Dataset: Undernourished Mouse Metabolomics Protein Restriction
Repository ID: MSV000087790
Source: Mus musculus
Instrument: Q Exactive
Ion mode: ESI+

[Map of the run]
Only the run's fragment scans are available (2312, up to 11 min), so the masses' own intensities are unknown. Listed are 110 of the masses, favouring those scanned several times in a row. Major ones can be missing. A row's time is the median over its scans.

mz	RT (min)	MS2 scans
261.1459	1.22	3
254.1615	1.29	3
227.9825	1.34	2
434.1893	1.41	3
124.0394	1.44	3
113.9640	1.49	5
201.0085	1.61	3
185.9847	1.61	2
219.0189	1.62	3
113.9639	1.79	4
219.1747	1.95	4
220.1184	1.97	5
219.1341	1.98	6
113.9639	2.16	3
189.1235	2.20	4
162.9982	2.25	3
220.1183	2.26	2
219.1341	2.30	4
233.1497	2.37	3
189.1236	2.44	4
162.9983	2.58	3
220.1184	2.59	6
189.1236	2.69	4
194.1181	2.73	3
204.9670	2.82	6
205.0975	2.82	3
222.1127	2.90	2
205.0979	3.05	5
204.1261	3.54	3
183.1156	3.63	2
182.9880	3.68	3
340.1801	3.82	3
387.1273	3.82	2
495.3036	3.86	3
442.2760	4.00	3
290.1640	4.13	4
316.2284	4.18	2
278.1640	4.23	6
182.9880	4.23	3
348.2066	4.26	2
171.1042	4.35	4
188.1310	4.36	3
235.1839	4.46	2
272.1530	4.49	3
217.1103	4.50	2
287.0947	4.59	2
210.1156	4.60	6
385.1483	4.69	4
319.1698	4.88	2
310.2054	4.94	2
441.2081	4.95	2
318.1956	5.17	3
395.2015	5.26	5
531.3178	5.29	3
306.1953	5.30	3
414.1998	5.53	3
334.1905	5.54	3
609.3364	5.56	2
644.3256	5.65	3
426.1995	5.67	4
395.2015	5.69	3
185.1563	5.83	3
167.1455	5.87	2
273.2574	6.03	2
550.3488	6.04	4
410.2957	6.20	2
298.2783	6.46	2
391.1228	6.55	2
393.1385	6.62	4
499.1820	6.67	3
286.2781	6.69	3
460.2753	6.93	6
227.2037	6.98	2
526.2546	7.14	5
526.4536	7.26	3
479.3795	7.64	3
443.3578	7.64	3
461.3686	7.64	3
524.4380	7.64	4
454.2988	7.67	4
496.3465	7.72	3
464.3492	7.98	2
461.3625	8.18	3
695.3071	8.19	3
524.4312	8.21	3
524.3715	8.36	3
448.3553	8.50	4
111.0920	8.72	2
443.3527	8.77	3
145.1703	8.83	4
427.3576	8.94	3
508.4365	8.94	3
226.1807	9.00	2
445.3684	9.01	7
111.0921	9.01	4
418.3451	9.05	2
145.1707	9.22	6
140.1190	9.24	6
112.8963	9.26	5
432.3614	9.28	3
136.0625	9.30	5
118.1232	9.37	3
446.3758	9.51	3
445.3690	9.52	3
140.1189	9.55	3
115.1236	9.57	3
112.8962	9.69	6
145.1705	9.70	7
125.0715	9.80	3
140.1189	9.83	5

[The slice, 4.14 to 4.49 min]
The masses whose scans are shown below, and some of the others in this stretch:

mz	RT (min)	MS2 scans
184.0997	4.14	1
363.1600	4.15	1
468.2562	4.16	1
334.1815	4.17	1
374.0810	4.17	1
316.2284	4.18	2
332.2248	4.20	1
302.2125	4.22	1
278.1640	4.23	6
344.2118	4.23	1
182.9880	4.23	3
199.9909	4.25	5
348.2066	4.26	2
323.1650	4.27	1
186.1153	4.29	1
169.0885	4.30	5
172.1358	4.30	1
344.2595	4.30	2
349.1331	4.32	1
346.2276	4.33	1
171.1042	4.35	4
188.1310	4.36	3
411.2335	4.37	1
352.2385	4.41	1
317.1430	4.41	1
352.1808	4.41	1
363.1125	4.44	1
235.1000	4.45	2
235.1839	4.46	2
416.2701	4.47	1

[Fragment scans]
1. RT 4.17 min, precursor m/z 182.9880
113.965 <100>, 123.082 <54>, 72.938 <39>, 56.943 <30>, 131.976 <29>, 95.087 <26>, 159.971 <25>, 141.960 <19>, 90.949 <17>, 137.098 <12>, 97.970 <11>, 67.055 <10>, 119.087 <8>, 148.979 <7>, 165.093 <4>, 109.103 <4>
Reads as inorganic or metal-containing ion.

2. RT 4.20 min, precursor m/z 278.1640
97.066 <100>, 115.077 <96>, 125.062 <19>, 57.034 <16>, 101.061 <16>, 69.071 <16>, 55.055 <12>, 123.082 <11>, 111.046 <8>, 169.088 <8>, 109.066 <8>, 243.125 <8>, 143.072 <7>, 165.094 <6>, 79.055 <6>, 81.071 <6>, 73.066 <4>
C12H24NO6+; most likely C12H20O6 as [M+NH4]+. No structure assigned. A better scan would help confirm this.
Peak assignments: m/z 55.055 C4H7+; m/z 57.034 C3H5O+; m/z 69.071 C5H9+; m/z 73.066 C4H9O+; m/z 79.055 C6H7+; m/z 81.071 C6H9+ (C6H15NO6 lost); m/z 97.066 C6H9O+ (C6H15NO5 lost); m/z 101.061 C5H9O2+ (C7H15NO4 lost); m/z 109.066 C7H9O+; m/z 111.046 C6H7O2+; m/z 115.077 C6H11O2+ (C6H13NO4 lost); m/z 123.082 C8H11O+; m/z 125.062 C7H9O2+; m/z 143.072 C7H11O3+ (C5H13NO3 lost); m/z 243.125 C12H19O5+ (H2O + NH3 lost)

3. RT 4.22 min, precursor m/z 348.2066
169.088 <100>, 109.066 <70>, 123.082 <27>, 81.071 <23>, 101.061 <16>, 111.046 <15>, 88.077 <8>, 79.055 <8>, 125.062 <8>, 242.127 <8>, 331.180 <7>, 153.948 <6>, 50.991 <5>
Tentative composition C16H30NO7+. A better scan would help confirm this.
Peak assignments: m/z 79.055 C6H7+; m/z 81.071 C6H9+; m/z 101.061 C5H9O2+; m/z 109.066 C7H9O+; m/z 111.046 C6H7O2+; m/z 123.082 C8H11O+; m/z 242.127 C8H20NO7+ (C8H10 lost)

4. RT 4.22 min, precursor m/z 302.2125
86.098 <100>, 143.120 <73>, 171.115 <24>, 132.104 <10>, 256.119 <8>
By mass alone: 143.120 C7H15N2O+, 86.098 C5H12N+.

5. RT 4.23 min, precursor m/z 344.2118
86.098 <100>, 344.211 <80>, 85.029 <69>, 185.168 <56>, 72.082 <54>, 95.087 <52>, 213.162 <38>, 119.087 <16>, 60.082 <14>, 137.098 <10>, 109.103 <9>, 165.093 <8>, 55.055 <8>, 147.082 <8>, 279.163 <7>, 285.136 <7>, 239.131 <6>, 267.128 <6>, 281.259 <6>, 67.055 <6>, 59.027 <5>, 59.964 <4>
A weak lead: CAR 10:2;O2, C17H29NO6, [M+H]+.
Peak assignments: m/z 55.055 C4H7+; m/z 60.082 C3H10N+; m/z 67.055 C5H7+; m/z 72.082 C4H10N+; m/z 85.029 C4H5O2+; m/z 86.098 C5H12N+; m/z 95.087 C7H11+; m/z 109.103 C8H13+; m/z 119.087 C9H11+; m/z 137.098 C9H13O+; m/z 147.082 C10H11O+; m/z 165.093 C10H13O2+ (C7H17NO4 lost); m/z 213.162 C16H21+; m/z 285.136 C14H21O6+ (C3H9N lost); m/z 344.211 C17H30NO6+ precursor

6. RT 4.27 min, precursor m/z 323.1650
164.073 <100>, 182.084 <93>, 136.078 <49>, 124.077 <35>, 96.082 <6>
Tentative composition C16H23N2O5+. A better scan would help confirm this. Much of the strong signal is not assigned to this ion.

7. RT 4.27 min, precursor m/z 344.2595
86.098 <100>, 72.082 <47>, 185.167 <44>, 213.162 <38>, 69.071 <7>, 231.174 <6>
By mass alone: 86.098 C5H12N+, 72.082 C4H10N+, 69.071 C5H9+.

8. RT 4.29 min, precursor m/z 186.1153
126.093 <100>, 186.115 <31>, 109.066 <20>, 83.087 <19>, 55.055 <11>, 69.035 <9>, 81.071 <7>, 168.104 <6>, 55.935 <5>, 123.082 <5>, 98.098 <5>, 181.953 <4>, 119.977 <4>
C9H16NO3+; most likely C9H15NO3 as [M+H]+. No structure assigned. A better scan would help confirm this.
Peak assignments: m/z 55.055 C4H7+ (C5H9NO3 lost); m/z 69.035 C4H5O+ (C5H11NO2 lost); m/z 81.071 C6H9+ (C3H7NO3 lost); m/z 83.087 C6H11+ (C3H5NO3 lost); m/z 98.098 C6H12N+ (C3H4O3 lost); m/z 109.066 C7H9O+ (C2H7NO2 lost); m/z 123.082 C8H11O+ (CH5NO2 lost); m/z 126.093 C7H12NO+ (C2H4O2 lost)

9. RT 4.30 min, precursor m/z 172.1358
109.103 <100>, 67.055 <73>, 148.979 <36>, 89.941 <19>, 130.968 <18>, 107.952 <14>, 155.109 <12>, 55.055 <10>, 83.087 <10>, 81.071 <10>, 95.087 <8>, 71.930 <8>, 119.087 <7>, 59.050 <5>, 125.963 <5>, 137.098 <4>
C9H18NO2+; most likely C9H14O2 as [M+NH4]+. No structure assigned. A better scan would help confirm this.
Peak assignments: m/z 55.055 C4H7+ (C5H11NO2 lost); m/z 59.050 C3H7O+ (C6H11NO lost); m/z 67.055 C5H7+ (C4H11NO2 lost); m/z 81.071 C6H9+ (C3H9NO2 lost); m/z 83.087 C6H11+ (C3H7NO2 lost); m/z 95.087 C7H11+ (C2H7NO2 lost); m/z 109.103 C8H13+ (CH5NO2 lost); m/z 119.087 C9H11+ (2 H2O + NH3 lost); m/z 137.098 C9H13O+ (H2O + NH3 lost)

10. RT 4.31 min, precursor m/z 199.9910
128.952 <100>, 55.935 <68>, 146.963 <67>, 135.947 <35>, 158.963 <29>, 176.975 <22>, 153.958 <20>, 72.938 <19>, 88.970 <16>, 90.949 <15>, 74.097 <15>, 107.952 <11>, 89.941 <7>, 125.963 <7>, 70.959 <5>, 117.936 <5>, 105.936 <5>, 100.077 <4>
Reads as inorganic or metal-containing ion.

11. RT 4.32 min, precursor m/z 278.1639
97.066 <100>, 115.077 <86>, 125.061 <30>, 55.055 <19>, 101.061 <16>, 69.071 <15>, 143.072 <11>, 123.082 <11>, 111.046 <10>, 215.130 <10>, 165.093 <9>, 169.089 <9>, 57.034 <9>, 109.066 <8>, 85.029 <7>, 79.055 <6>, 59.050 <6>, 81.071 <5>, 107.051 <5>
C12H24NO6+; most likely C12H20O6 as [M+NH4]+. No structure assigned. A better scan would help confirm this.
Peak assignments: m/z 55.055 C4H7+; m/z 57.034 C3H5O+; m/z 59.050 C3H7O+; m/z 69.071 C5H9+; m/z 79.055 C6H7+; m/z 81.071 C6H9+ (C6H15NO6 lost); m/z 85.029 C4H5O2+ (C8H19NO4 lost); m/z 97.066 C6H9O+ (C6H15NO5 lost); m/z 101.061 C5H9O2+ (C7H15NO4 lost); m/z 107.051 C7H7O+; m/z 109.066 C7H9O+; m/z 111.046 C6H7O2+; m/z 115.077 C6H11O2+ (C6H13NO4 lost); m/z 123.082 C8H11O+; m/z 125.061 C7H9O2+; m/z 143.072 C7H11O3+ (C5H13NO3 lost); m/z 215.130 C11H19O4+ (CH5NO2 lost)

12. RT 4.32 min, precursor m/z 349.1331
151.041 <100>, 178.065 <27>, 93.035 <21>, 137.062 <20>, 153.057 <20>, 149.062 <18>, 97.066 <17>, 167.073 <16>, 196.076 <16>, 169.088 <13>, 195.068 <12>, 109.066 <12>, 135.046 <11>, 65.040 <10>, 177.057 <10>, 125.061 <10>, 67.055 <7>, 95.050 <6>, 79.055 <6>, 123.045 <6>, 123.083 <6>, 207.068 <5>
Tentative composition C18H21O7+. A better scan would help confirm this. Much of the strong signal is not assigned to this ion.

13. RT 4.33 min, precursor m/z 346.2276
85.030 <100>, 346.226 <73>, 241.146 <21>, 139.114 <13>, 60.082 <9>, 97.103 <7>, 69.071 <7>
Tentative composition C17H32NO6+. A better scan would help confirm this.
Peak assignments: m/z 60.082 C3H10N+; m/z 69.071 C5H9+; m/z 85.030 C4H5O2+; m/z 97.103 C7H13+; m/z 139.114 C9H15O+; m/z 346.226 C17H32NO6+ precursor

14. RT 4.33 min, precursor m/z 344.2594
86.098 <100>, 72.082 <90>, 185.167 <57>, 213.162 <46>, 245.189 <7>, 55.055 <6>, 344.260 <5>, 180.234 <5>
Tentative composition C17H34N3O4+. A better scan would help confirm this.
Peak assignments: m/z 55.055 C4H7+; m/z 72.082 C4H10N+; m/z 86.098 C5H12N+; m/z 185.167 C10H21N2O+ (C7H13NO3 lost)

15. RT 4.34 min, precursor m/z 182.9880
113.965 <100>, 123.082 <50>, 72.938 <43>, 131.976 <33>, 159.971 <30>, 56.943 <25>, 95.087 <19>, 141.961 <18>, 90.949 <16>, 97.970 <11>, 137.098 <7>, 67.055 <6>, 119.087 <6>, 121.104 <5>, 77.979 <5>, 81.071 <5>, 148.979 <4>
Reads as inorganic or metal-containing ion.

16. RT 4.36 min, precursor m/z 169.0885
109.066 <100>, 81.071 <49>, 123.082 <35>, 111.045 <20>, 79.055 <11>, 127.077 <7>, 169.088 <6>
C9H13O3+; most likely C9H12O3 as [M+H]+. No structure assigned. A better scan would help confirm this.
Peak assignments: m/z 79.055 C6H7+ (C3H6O3 lost); m/z 81.071 C6H9+ (C3H4O3 lost); m/z 109.066 C7H9O+ (C2H4O2 lost); m/z 111.045 C6H7O2+ (C3H6O lost); m/z 123.082 C8H11O+ (CH2O2 lost); m/z 127.077 C7H11O2+ (C2H2O lost); m/z 169.088 C9H13O3+ precursor
Chance of each structure for C9H12O3 [M+H]+: 3-methyl-2-(3-oxobutyl)-2H-furan-5-one, CC(=O)CCC1OC(=O)C=C1C 22%; 3,5-dimethyl-5-(2-oxopropyl)furan-2-one, CC(=O)CC1(C)C=C(C)C(=O)O1 12%; CC(=O)CCC1=C(C)COC1=O (in silico) 4%; something else 62%

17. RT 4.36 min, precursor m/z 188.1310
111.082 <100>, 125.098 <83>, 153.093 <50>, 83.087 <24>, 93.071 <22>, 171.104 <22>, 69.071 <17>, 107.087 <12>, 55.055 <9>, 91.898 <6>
Tentative composition C9H18NO3+. A better scan would help confirm this.
Peak assignments: m/z 55.055 C4H7+ (C5H11NO3 lost); m/z 69.071 C5H9+ (C4H9NO3 lost); m/z 83.087 C6H11+ (C3H7NO3 lost); m/z 93.071 C7H9+; m/z 107.087 C8H11+; m/z 111.082 C7H11O+ (C2H7NO2 lost); m/z 125.098 C8H13O+ (CH5NO2 lost); m/z 171.104 C9H15O3+ (NH3 lost)

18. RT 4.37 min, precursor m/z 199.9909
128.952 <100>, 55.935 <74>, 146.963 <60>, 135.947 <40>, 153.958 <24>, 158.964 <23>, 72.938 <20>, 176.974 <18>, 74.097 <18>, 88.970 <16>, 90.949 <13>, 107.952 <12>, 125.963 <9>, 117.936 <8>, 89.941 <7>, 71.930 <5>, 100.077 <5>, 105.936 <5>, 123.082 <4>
Reads as inorganic or metal-containing ion.

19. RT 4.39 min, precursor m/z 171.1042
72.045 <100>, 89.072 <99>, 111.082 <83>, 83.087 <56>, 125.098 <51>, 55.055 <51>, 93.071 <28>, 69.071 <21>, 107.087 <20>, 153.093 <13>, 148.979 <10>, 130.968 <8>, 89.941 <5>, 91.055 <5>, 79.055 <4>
Tentative composition C9H15O3+. A better scan would help confirm this.
Peak assignments: m/z 55.055 C4H7+ (C5H8O3 lost); m/z 69.071 C5H9+ (C4H6O3 lost); m/z 79.055 C6H7+ (C3H8O3 lost); m/z 83.087 C6H11+ (C3H4O3 lost); m/z 91.055 C7H7+; m/z 93.071 C7H9+ (C2H6O3 lost); m/z 107.087 C8H11+ (CH2O2 + H2O lost); m/z 111.082 C7H11O+ (C2H4O2 lost); m/z 125.098 C8H13O+ (CH2O2 lost)

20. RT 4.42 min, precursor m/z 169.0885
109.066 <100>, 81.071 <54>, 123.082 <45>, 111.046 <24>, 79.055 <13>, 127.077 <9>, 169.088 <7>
C9H13O3+; most likely C9H12O3 as [M+H]+. No structure assigned. A better scan would help confirm this.
Peak assignments: m/z 79.055 C6H7+ (C3H6O3 lost); m/z 81.071 C6H9+ (C3H4O3 lost); m/z 109.066 C7H9O+ (C2H4O2 lost); m/z 111.046 C6H7O2+ (C3H6O lost); m/z 123.082 C8H11O+ (CH2O2 lost); m/z 127.077 C7H11O2+ (C2H2O lost)
Chance of each structure for C9H12O3 [M+H]+: 3-methyl-2-(3-oxobutyl)-2H-furan-5-one, CC(=O)CCC1OC(=O)C=C1C 22%; 3,5-dimethyl-5-(2-oxopropyl)furan-2-one, CC(=O)CC1(C)C=C(C)C(=O)O1 12%; CC(=O)CCC1=C(C)COC1=O (in silico) 4%; something else 62%

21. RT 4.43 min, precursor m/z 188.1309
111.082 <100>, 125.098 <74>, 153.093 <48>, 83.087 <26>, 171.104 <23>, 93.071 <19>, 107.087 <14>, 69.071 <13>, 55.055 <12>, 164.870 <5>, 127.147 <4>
Tentative composition C9H18NO3+. A better scan would help confirm this.
Peak assignments: m/z 55.055 C4H7+ (C5H11NO3 lost); m/z 69.071 C5H9+ (C4H9NO3 lost); m/z 83.087 C6H11+ (C3H7NO3 lost); m/z 93.071 C7H9+; m/z 107.087 C8H11+; m/z 111.082 C7H11O+ (C2H7NO2 lost); m/z 125.098 C8H13O+ (CH5NO2 lost); m/z 153.093 C9H13O2+ (H2O + NH3 lost)

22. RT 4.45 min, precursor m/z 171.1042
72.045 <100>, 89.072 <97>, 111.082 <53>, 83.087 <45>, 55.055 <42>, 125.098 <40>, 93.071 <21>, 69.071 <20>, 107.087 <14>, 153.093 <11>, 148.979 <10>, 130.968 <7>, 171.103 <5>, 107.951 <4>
Tentative composition C9H15O3+. A better scan would help confirm this.
Peak assignments: m/z 55.055 C4H7+ (C5H8O3 lost); m/z 69.071 C5H9+ (C4H6O3 lost); m/z 83.087 C6H11+ (C3H4O3 lost); m/z 93.071 C7H9+ (C2H6O3 lost); m/z 107.087 C8H11+ (CH2O2 + H2O lost); m/z 111.082 C7H11O+ (C2H4O2 lost); m/z 125.098 C8H13O+ (CH2O2 lost); m/z 153.093 C9H13O2+ (H2O lost); m/z 171.103 C9H15O3+ precursor

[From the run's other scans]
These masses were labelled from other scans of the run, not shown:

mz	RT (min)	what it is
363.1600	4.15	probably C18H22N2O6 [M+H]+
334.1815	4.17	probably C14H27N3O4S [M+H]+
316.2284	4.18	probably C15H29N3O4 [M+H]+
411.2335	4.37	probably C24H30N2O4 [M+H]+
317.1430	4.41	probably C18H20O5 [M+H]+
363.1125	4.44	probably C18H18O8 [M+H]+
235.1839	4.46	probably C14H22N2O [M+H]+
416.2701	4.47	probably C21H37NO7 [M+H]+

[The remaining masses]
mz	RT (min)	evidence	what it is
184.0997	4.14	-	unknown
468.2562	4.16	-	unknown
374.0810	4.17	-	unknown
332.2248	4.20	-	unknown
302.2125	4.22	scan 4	unknown
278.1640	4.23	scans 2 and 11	probably C12H20O6 [M+NH4]+
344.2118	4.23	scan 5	tentatively CAR 10:2;O2, C17H29NO6 [M+H]+
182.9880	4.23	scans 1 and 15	probably an inorganic or metal-containing ion
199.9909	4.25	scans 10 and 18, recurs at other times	probably an inorganic or metal-containing ion (perhaps background, or a peak's tail)
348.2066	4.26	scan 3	tentatively C16H30NO7+
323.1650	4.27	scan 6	tentatively C16H23N2O5+ (the spectrum may be mixed)
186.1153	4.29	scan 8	probably C9H15NO3 [M+H]+
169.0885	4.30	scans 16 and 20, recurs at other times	probably C9H12O3 [M+H]+ (perhaps background, or a peak's tail)
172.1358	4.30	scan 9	probably C9H14O2 [M+NH4]+
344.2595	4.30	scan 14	tentatively C17H34N3O4+
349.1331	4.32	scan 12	tentatively C18H21O7+ (the spectrum may be mixed)
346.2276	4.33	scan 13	tentatively C17H32NO6+
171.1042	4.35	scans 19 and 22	tentatively C9H15O3+
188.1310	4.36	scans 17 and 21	tentatively C9H18NO3+
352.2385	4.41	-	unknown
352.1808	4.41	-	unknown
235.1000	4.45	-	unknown